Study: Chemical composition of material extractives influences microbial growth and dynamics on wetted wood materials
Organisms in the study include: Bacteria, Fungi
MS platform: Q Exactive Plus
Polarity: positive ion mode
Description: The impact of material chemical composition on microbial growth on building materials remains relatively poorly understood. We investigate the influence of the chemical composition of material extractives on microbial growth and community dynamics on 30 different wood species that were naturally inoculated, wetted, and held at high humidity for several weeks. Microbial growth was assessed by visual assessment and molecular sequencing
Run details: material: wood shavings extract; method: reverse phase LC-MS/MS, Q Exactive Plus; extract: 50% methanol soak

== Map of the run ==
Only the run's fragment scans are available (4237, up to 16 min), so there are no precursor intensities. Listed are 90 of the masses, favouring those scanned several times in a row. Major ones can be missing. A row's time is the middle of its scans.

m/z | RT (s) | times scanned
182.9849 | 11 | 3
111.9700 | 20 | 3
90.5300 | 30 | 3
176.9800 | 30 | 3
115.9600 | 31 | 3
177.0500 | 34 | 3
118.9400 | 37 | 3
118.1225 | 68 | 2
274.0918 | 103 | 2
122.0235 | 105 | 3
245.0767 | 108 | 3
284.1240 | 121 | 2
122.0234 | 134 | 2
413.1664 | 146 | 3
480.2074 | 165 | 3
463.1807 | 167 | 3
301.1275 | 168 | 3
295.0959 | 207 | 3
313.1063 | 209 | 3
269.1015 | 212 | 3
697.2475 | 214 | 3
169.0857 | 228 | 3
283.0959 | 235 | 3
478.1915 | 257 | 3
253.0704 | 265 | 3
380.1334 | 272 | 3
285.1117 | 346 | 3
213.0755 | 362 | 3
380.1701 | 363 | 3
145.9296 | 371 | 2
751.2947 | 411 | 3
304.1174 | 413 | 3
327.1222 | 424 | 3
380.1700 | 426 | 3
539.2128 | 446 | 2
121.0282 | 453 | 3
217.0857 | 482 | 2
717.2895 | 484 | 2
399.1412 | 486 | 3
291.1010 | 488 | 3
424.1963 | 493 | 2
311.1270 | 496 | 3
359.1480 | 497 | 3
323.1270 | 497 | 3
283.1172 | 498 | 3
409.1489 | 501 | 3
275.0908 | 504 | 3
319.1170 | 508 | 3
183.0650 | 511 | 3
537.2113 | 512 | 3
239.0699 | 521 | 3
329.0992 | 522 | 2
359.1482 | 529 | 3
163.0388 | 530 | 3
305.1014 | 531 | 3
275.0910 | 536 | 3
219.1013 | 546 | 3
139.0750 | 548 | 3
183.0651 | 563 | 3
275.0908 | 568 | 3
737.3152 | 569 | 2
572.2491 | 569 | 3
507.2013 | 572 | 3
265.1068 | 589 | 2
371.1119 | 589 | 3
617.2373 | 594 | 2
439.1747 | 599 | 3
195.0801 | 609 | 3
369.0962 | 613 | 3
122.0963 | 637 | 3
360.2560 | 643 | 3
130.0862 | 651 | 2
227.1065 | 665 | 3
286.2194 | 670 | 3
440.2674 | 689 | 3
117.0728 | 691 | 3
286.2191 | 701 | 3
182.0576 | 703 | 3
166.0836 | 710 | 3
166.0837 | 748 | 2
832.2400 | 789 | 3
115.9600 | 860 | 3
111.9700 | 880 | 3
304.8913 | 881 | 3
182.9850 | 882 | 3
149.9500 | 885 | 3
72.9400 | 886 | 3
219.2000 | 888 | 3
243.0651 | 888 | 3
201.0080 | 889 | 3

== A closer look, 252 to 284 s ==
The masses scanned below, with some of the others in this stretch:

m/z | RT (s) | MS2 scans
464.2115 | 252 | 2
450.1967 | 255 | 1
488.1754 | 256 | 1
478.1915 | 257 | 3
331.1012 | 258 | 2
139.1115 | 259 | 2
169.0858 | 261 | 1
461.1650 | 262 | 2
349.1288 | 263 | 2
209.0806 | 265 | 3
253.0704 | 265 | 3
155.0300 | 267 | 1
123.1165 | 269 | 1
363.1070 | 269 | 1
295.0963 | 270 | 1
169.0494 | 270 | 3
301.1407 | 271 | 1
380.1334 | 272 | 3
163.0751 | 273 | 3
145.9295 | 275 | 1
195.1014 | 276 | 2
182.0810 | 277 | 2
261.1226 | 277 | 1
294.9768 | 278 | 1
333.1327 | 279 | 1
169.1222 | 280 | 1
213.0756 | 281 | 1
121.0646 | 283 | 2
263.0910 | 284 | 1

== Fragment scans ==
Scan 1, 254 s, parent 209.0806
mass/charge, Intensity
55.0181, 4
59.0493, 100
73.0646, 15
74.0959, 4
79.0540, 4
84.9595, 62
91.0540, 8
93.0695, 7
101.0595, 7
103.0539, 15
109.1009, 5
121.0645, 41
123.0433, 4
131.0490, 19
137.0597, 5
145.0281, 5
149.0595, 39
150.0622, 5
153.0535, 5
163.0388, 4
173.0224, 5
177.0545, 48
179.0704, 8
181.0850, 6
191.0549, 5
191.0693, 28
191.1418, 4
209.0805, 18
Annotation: Composition C11H13O4+; not identified further. May be an in-source fragment. Estimated probability 1.00.
Fragment ions:
  m/z 209.0805 C11H13O4+ precursor
  m/z 191.0693 C11H11O3+ (loss of H2O)
  m/z 181.0850 C10H13O3+ (loss of CO)
  m/z 179.0704 C10H11O3+ (loss of CH2O)
  m/z 177.0545 C10H9O3+ (loss of CH4O)
  m/z 163.0388 C9H7O3+ (loss of C2H6O)
  m/z 153.0535 C8H9O3+ (loss of C3H4O)
  m/z 149.0595 C9H9O2+ (loss of C2H4O2)
  m/z 145.0281 C9H5O2+
  m/z 137.0597 C8H9O2+ (loss of C3H4O2)
  m/z 131.0490 C9H7O+ (loss of C2H6O3)
  m/z 123.0433 C7H7O2+ (loss of C4H6O2)
  m/z 121.0645 C8H9O+ (loss of C3H4O3)
  m/z 109.1009 C8H13+ (loss of C3O4)
  m/z 103.0539 C8H7+
  m/z 101.0595 C5H9O2+
  m/z 93.0695 C7H9+
  m/z 91.0540 C7H7+
  m/z 79.0540 C6H7+
  m/z 73.0646 C4H9O+
  m/z 59.0493 C3H7O+
  m/z 55.0181 C3H3O+

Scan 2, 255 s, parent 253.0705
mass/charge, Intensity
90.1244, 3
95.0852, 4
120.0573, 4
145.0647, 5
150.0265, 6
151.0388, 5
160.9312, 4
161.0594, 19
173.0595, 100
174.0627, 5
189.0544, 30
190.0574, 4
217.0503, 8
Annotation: Ion C12H13O6+, likely [M+H]+ of C12H12O6; structure open. Estimated probability 0.85.
Fragment ions:
  m/z 217.0503 C12H9O4+ (loss of 2 H2O)
  m/z 189.0544 C11H9O3+ (loss of CH2O2 + H2O)
  m/z 173.0595 C11H9O2+ (loss of CH4O4)
  m/z 161.0594 C10H9O2+ (loss of C2H4O4)
  m/z 151.0388 C8H7O3+
  m/z 145.0647 C10H9O+

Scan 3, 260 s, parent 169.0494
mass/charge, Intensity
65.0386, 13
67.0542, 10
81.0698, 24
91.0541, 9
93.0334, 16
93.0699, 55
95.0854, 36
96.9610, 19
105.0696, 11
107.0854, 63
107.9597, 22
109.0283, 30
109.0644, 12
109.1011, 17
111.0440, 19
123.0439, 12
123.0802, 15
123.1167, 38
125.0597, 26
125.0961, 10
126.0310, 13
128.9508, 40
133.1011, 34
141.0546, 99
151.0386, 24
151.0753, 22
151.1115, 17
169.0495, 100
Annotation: Ion C8H9O4+, likely [M+H]+ of C8H8O4; structure open. Estimated probability 0.98.
Ranked candidates for C8H8O4 [M+H]+:
  2,6-Dimethoxyquinone, COC1=CC(=O)C=C(OC)C1=O: 0.16
  2,5-Dimethoxy-1,4-benzoquinone, COC1=CC(=O)C(OC)=CC1=O: 0.10
  4,5-dimethoxycyclohexa-3,5-diene-1,2-dione, COC1=CC(=O)C(=O)C=C1OC: 0.04
  3,5-dimethoxycyclohexa-3,5-diene-1,2-dione, COC1=CC(=O)C(=O)C(OC)=C1: 0.04
  none of these: 0.66
Fragment ions:
  m/z 169.0495 C8H9O4+ precursor
  m/z 151.0386 C8H7O3+ (loss of H2O)
  m/z 141.0546 C7H9O3+ (loss of CO)
  m/z 125.0597 C7H9O2+ (loss of CO2)
  m/z 123.0439 C7H7O2+ (loss of CH2O2)
  m/z 111.0440 C6H7O2+ (loss of C2H2O2)
  m/z 109.0283 C6H5O2+ (loss of C2H4O2)
  m/z 93.0334 C6H5O+ (loss of C2H4O3)
  m/z 91.0541 C7H7+ (loss of CH2O4)
  m/z 81.0698 C6H9+ (loss of C2O4)
  m/z 67.0542 C5H7+
  m/z 65.0386 C5H5+

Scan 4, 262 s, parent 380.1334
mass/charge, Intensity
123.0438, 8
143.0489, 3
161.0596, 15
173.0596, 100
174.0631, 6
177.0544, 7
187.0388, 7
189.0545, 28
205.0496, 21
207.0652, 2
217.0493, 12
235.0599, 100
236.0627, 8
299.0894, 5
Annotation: Ion C18H22NO8+, likely [M+NH4]+ of C18H18O8; structure open. Estimated probability 0.98.
Fragment ions:
  m/z 299.0894 C17H15O5+
  m/z 235.0599 C12H11O5+
  m/z 217.0493 C12H9O4+
  m/z 205.0496 C11H9O4+
  m/z 189.0545 C11H9O3+
  m/z 187.0388 C11H7O3+
  m/z 177.0544 C10H9O3+
  m/z 173.0596 C11H9O2+
  m/z 161.0596 C10H9O2+
  m/z 123.0438 C7H7O2+

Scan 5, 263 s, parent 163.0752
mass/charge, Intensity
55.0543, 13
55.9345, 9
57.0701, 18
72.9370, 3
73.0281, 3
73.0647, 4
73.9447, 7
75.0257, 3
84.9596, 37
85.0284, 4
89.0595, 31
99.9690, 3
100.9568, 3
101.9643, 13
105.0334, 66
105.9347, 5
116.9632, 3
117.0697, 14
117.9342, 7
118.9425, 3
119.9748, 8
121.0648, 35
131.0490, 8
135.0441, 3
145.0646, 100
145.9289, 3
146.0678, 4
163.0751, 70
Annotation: Composition C10H11O2+; not identified further. May be an in-source fragment. Estimated probability 1.00.
Fragment ions:
  m/z 163.0751 C10H11O2+ precursor
  m/z 145.0646 C10H9O+ (loss of H2O)
  m/z 131.0490 C9H7O+ (loss of CH4O)
  m/z 121.0648 C8H9O+ (loss of C2H2O)
  m/z 117.0697 C9H9+ (loss of CH2O2)
  m/z 105.0334 C7H5O+ (loss of C3H6O)
  m/z 85.0284 C4H5O2+ (loss of C6H6)
  m/z 55.0543 C4H7+

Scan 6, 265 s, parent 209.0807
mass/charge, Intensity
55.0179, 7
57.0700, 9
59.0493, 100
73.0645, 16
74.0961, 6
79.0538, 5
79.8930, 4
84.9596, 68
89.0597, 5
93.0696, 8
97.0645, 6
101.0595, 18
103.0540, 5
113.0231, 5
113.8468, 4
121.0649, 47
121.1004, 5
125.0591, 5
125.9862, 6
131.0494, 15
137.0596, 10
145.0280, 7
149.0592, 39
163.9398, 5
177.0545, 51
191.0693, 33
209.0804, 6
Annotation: Composition C11H13O4+; not identified further. Estimated probability 1.00.
Ranked candidates for C11H12O4 [M+H]+:
  Sinapaldehyde, COc1cc(C=CC=O)cc(OC)c1O: 0.19
  Methyl ferulate, COC(=O)C=Cc1ccc(O)c(OC)c1: 0.06
  none of these: 0.75
Fragment ions:
  m/z 209.0804 C11H13O4+ precursor
  m/z 191.0693 C11H11O3+ (loss of H2O)
  m/z 177.0545 C10H9O3+ (loss of CH4O)
  m/z 149.0592 C9H9O2+ (loss of C2H4O2)
  m/z 145.0280 C9H5O2+
  m/z 137.0596 C8H9O2+ (loss of C3H4O2)
  m/z 131.0494 C9H7O+ (loss of C2H6O3)
  m/z 125.0591 C7H9O2+ (loss of C4H4O2)
  m/z 121.1004 C9H13+ (loss of C2O4)
  m/z 121.0649 C8H9O+ (loss of C3H4O3)
  m/z 113.0231 C5H5O3+ (loss of C6H8O)
  m/z 103.0540 C8H7+
  m/z 101.0595 C5H9O2+
  m/z 97.0645 C6H9O+
  m/z 93.0696 C7H9+
  m/z 89.0597 C4H9O2+
  m/z 79.0538 C6H7+
  m/z 73.0645 C4H9O+
  m/z 59.0493 C3H7O+
  m/z 57.0700 C4H9+
  m/z 55.0179 C3H3O+

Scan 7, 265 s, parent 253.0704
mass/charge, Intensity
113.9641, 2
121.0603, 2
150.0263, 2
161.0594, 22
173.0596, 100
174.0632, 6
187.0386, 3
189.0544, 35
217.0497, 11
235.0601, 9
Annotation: Ion C12H13O6+, likely [M+H]+ of C12H12O6; structure open. Estimated probability 0.86.
Fragment ions:
  m/z 235.0601 C12H11O5+ (loss of H2O)
  m/z 217.0497 C12H9O4+ (loss of 2 H2O)
  m/z 189.0544 C11H9O3+ (loss of CH2O2 + H2O)
  m/z 173.0596 C11H9O2+ (loss of CH4O4)
  m/z 161.0594 C10H9O2+ (loss of C2H4O4)

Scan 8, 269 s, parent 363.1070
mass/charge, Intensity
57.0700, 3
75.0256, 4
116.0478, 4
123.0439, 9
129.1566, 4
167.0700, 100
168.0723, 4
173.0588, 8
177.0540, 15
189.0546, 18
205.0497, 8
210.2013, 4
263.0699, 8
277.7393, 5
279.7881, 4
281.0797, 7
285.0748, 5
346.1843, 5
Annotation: Appears at about the same time as scan 4, and together they fit one molecule, C18H18O8, as [M+NH4]+ there and [M+H]+ here. So this ion is probably C18H19O8+.
Fragment ions:
  m/z 285.0748 C16H13O5+ (loss of C2H6O3)
  m/z 281.0797 C17H13O4+
  m/z 263.0699 C17H11O3+
  m/z 205.0497 C11H9O4+
  m/z 189.0546 C11H9O3+
  m/z 177.0540 C10H9O3+
  m/z 173.0588 C11H9O2+
  m/z 167.0700 C9H11O3+
  m/z 123.0439 C7H7O2+

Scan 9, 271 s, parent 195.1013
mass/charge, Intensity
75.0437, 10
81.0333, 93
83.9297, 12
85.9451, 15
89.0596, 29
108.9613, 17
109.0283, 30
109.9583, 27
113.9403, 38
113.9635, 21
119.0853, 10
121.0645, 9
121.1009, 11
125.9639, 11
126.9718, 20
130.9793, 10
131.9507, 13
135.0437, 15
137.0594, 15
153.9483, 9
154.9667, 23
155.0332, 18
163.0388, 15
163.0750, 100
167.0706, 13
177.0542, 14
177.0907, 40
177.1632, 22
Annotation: Ion C11H15O3+, likely [M+H]+ of C11H14O3; structure open. Estimated probability 0.91.
Fragment ions:
  m/z 177.0907 C11H13O2+ (loss of H2O)
  m/z 167.0706 C9H11O3+ (loss of C2H4)
  m/z 163.0750 C10H11O2+ (loss of CH4O)
  m/z 137.0594 C8H9O2+ (loss of C3H6O)
  m/z 135.0437 C8H7O2+ (loss of C3H8O)
  m/z 121.1009 C9H13+ (loss of C2H2O3)
  m/z 121.0645 C8H9O+ (loss of C3H6O2)
  m/z 119.0853 C9H11+ (loss of C2H4O3)
  m/z 109.0283 C6H5O2+ (loss of C5H10O)
  m/z 81.0333 C5H5O+
  m/z 75.0437 C3H7O2+

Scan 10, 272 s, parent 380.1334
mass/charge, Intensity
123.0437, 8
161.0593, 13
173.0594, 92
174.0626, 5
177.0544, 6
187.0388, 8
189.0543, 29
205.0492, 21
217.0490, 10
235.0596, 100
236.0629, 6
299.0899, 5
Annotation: Ion C18H22NO8+, likely [M+NH4]+ of C18H18O8; structure open. Estimated probability 0.98.
Fragment ions:
  m/z 299.0899 C17H15O5+
  m/z 235.0596 C12H11O5+
  m/z 217.0490 C12H9O4+
  m/z 205.0492 C11H9O4+
  m/z 189.0543 C11H9O3+
  m/z 187.0388 C11H7O3+
  m/z 177.0544 C10H9O3+
  m/z 173.0594 C11H9O2+
  m/z 161.0593 C10H9O2+
  m/z 123.0437 C7H7O2+

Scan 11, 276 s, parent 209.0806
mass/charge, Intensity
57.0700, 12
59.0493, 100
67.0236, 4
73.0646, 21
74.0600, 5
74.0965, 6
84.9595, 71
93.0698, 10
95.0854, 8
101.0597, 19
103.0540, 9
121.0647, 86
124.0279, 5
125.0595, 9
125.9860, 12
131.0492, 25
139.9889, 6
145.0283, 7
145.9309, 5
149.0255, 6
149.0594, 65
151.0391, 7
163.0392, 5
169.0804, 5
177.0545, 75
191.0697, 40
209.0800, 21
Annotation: Composition C11H13O4+; not identified further. Estimated probability 1.00.
Fragment ions:
  m/z 209.0800 C11H13O4+ precursor
  m/z 191.0697 C11H11O3+ (loss of H2O)
  m/z 177.0545 C10H9O3+ (loss of CH4O)
  m/z 163.0392 C9H7O3+ (loss of C2H6O)
  m/z 151.0391 C8H7O3+ (loss of C3H6O)
  m/z 149.0594 C9H9O2+ (loss of C2H4O2)
  m/z 145.0283 C9H5O2+
  m/z 131.0492 C9H7O+ (loss of C2H6O3)
  m/z 125.0595 C7H9O2+ (loss of C4H4O2)
  m/z 121.0647 C8H9O+ (loss of C3H4O3)
  m/z 103.0540 C8H7+
  m/z 101.0597 C5H9O2+
  m/z 95.0854 C7H11+
  m/z 93.0698 C7H9+
  m/z 73.0646 C4H9O+
  m/z 59.0493 C3H7O+
  m/z 57.0700 C4H9+

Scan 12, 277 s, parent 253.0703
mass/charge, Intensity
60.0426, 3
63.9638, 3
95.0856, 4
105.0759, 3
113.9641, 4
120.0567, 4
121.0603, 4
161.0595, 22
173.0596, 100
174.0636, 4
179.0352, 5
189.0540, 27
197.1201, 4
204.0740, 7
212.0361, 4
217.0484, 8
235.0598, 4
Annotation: Ion C12H13O6+, likely [M+H]+ of C12H12O6; structure open. Estimated probability 0.85.
Fragment ions:
  m/z 217.0484 C12H9O4+ (loss of 2 H2O)
  m/z 189.0540 C11H9O3+ (loss of CH2O2 + H2O)
  m/z 179.0352 C9H7O4+ (loss of C3H6O2)
  m/z 173.0596 C11H9O2+ (loss of CH4O4)
  m/z 161.0595 C10H9O2+ (loss of C2H4O4)

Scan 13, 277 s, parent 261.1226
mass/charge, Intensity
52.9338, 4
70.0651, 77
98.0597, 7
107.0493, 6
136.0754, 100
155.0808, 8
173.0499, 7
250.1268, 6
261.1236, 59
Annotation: [M+H]+ of cyclo(tyrosyl-prolyl) (C14H16N2O3); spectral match. O=C1C(Cc2ccc(O)cc2)N=C(O)C2CCCN12.
Fragment ions:
  m/z 261.1236 C14H17N2O3+ precursor
  m/z 155.0808 C7H11N2O2+
  m/z 136.0754 C8H10NO+ tyrosine immonium
  m/z 107.0493 C7H7O+ hydroxybenzyl
  m/z 98.0597 C5H8NO+
  m/z 70.0651 C4H8N+ pyrrolinium (proline/pyrrolidine immonium)

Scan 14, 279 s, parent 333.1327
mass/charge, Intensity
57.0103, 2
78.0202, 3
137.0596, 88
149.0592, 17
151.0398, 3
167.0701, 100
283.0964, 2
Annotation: Composition C18H21O6+; not identified further. Estimated probability 1.00.
Fragment ions:
  m/z 167.0701 C9H11O3+
  m/z 149.0592 C9H9O2+
  m/z 137.0596 C8H9O2+

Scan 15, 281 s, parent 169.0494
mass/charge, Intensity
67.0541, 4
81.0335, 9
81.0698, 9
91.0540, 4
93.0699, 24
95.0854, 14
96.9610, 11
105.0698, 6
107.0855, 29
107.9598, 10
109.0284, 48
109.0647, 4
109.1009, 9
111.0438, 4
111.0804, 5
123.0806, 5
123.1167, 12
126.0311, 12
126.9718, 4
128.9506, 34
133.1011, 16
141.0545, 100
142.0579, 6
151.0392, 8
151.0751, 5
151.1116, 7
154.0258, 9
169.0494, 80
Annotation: Ion C8H9O4+, likely [M+H]+ of C8H8O4; structure open. Estimated probability 0.99.
Ranked candidates for C8H8O4 [M+H]+:
  2,6-Dimethoxyquinone, COC1=CC(=O)C=C(OC)C1=O: 0.16
  2,5-Dimethoxy-1,4-benzoquinone, COC1=CC(=O)C(OC)=CC1=O: 0.10
  4,5-dimethoxycyclohexa-3,5-diene-1,2-dione, COC1=CC(=O)C(=O)C=C1OC: 0.04
  3,5-dimethoxycyclohexa-3,5-diene-1,2-dione, COC1=CC(=O)C(=O)C(OC)=C1: 0.04
  none of these: 0.66
Fragment ions:
  m/z 169.0494 C8H9O4+ precursor
  m/z 151.0392 C8H7O3+ (loss of H2O)
  m/z 141.0545 C7H9O3+ (loss of CO)
  m/z 111.0438 C6H7O2+ (loss of C2H2O2)
  m/z 109.0284 C6H5O2+ (loss of C2H4O2)
  m/z 91.0540 C7H7+ (loss of CH2O4)
  m/z 81.0698 C6H9+ (loss of C2O4)
  m/z 81.0335 C5H5O+ (loss of C3H4O3)
  m/z 67.0541 C5H7+

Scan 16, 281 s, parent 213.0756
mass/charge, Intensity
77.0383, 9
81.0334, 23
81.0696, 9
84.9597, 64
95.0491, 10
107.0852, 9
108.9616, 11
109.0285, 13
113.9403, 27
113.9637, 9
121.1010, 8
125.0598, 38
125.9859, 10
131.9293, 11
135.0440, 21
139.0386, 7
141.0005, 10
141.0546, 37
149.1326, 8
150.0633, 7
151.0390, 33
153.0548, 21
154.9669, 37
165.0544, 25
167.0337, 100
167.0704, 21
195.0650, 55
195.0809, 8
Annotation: Ion C10H13O5+, likely [M+H]+ of C10H12O5; structure open. Estimated probability 0.98. Class: Organooxygen compounds.
Fragment ions:
  m/z 195.0650 C10H11O4+ (loss of H2O)
  m/z 167.0704 C9H11O3+ (loss of CH2O2)
  m/z 167.0337 C8H7O4+ (loss of C2H6O)
  m/z 165.0544 C9H9O3+ (loss of CH4O2)
  m/z 153.0548 C8H9O3+ (loss of C2H4O2)
  m/z 151.0390 C8H7O3+ (loss of C2H6O2)
  m/z 141.0546 C7H9O3+ (loss of C3H4O2)
  m/z 139.0386 C7H7O3+ (loss of C3H6O2)
  m/z 135.0440 C8H7O2+ (loss of C2H6O3)
  m/z 125.0598 C7H9O2+ (loss of C3H4O3)
  m/z 109.0285 C6H5O2+
  m/z 107.0852 C8H11+
  m/z 95.0491 C6H7O+
  m/z 81.0696 C6H9+
  m/z 81.0334 C5H5O+
  m/z 77.0383 C6H5+

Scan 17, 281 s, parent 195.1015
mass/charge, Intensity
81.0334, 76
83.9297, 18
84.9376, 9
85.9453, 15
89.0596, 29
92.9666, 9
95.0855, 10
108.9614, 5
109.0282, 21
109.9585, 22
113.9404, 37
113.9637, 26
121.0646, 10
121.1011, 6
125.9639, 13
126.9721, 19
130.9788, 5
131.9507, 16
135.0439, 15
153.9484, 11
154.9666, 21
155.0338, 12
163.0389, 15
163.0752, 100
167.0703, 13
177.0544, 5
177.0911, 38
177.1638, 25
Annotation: Ion C11H15O3+, likely [M+H]+ of C11H14O3; structure open. Estimated probability 0.91.
Fragment ions:
  m/z 177.0911 C11H13O2+ (loss of H2O)
  m/z 167.0703 C9H11O3+ (loss of C2H4)
  m/z 163.0752 C10H11O2+ (loss of CH4O)
  m/z 135.0439 C8H7O2+ (loss of C3H8O)
  m/z 121.1011 C9H13+ (loss of C2H2O3)
  m/z 121.0646 C8H9O+ (loss of C3H6O2)
  m/z 109.0282 C6H5O2+ (loss of C5H10O)
  m/z 95.0855 C7H11+
  m/z 81.0334 C5H5O+

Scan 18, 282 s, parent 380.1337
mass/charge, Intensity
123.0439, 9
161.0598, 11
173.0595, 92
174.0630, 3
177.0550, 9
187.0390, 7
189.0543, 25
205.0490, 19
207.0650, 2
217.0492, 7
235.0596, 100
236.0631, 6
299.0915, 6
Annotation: Ion C18H22NO8+, likely [M+NH4]+ of C18H18O8; structure open. Estimated probability 0.98.
Fragment ions:
  m/z 299.0915 C17H15O5+
  m/z 235.0596 C12H11O5+
  m/z 217.0492 C12H9O4+
  m/z 205.0490 C11H9O4+
  m/z 189.0543 C11H9O3+
  m/z 187.0390 C11H7O3+
  m/z 177.0550 C10H9O3+
  m/z 173.0595 C11H9O2+
  m/z 161.0598 C10H9O2+
  m/z 123.0439 C7H7O2+

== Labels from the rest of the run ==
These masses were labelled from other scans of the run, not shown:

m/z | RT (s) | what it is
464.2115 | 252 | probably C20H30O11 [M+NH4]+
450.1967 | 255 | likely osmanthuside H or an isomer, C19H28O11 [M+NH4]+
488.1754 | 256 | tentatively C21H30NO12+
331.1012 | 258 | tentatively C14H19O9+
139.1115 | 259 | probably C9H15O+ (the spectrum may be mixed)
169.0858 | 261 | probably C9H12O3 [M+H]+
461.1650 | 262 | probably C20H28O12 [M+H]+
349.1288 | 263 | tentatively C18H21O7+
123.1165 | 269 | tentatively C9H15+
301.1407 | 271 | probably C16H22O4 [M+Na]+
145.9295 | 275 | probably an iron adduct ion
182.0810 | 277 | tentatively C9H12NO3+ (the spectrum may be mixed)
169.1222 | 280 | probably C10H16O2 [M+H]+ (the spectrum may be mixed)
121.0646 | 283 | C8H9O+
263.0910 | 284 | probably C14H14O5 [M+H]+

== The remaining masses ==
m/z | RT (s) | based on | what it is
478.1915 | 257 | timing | probably [M+NH4]+ of the molecule that gives 461.1650 (C20H28O12)
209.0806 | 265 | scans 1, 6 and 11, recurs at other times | C11H13O4+ (perhaps background, or a peak's tail)
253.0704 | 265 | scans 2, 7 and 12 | probably C12H12O6 [M+H]+
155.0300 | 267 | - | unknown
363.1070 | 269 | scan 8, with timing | probably [M+H]+ of the molecule that gives 380.1334 (C18H18O8)
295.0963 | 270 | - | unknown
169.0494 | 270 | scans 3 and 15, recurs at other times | probably C8H8O4 [M+H]+ (perhaps background, or a peak's tail)
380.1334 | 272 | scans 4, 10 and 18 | probably C18H18O8 [M+NH4]+
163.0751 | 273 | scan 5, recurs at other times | C10H11O2+ (perhaps background, or a peak's tail)
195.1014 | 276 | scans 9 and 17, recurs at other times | probably C11H14O3 [M+H]+ (perhaps background, or a peak's tail)
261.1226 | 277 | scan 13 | putatively cyclo(tyrosyl-prolyl), C14H16N2O3 [M+H]+
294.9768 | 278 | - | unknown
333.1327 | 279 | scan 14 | C18H21O6+
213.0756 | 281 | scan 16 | probably C10H12O5 [M+H]+

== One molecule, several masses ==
- At 262 s, 2 masses probably come from one molecule, C20H28O12: 461.1650 [M+H]+ and 478.1915 [M+NH4]+.
- At 272 s, 2 masses probably come from one molecule, C18H18O8: 380.1334 [M+NH4]+ and 363.1070 [M+H]+.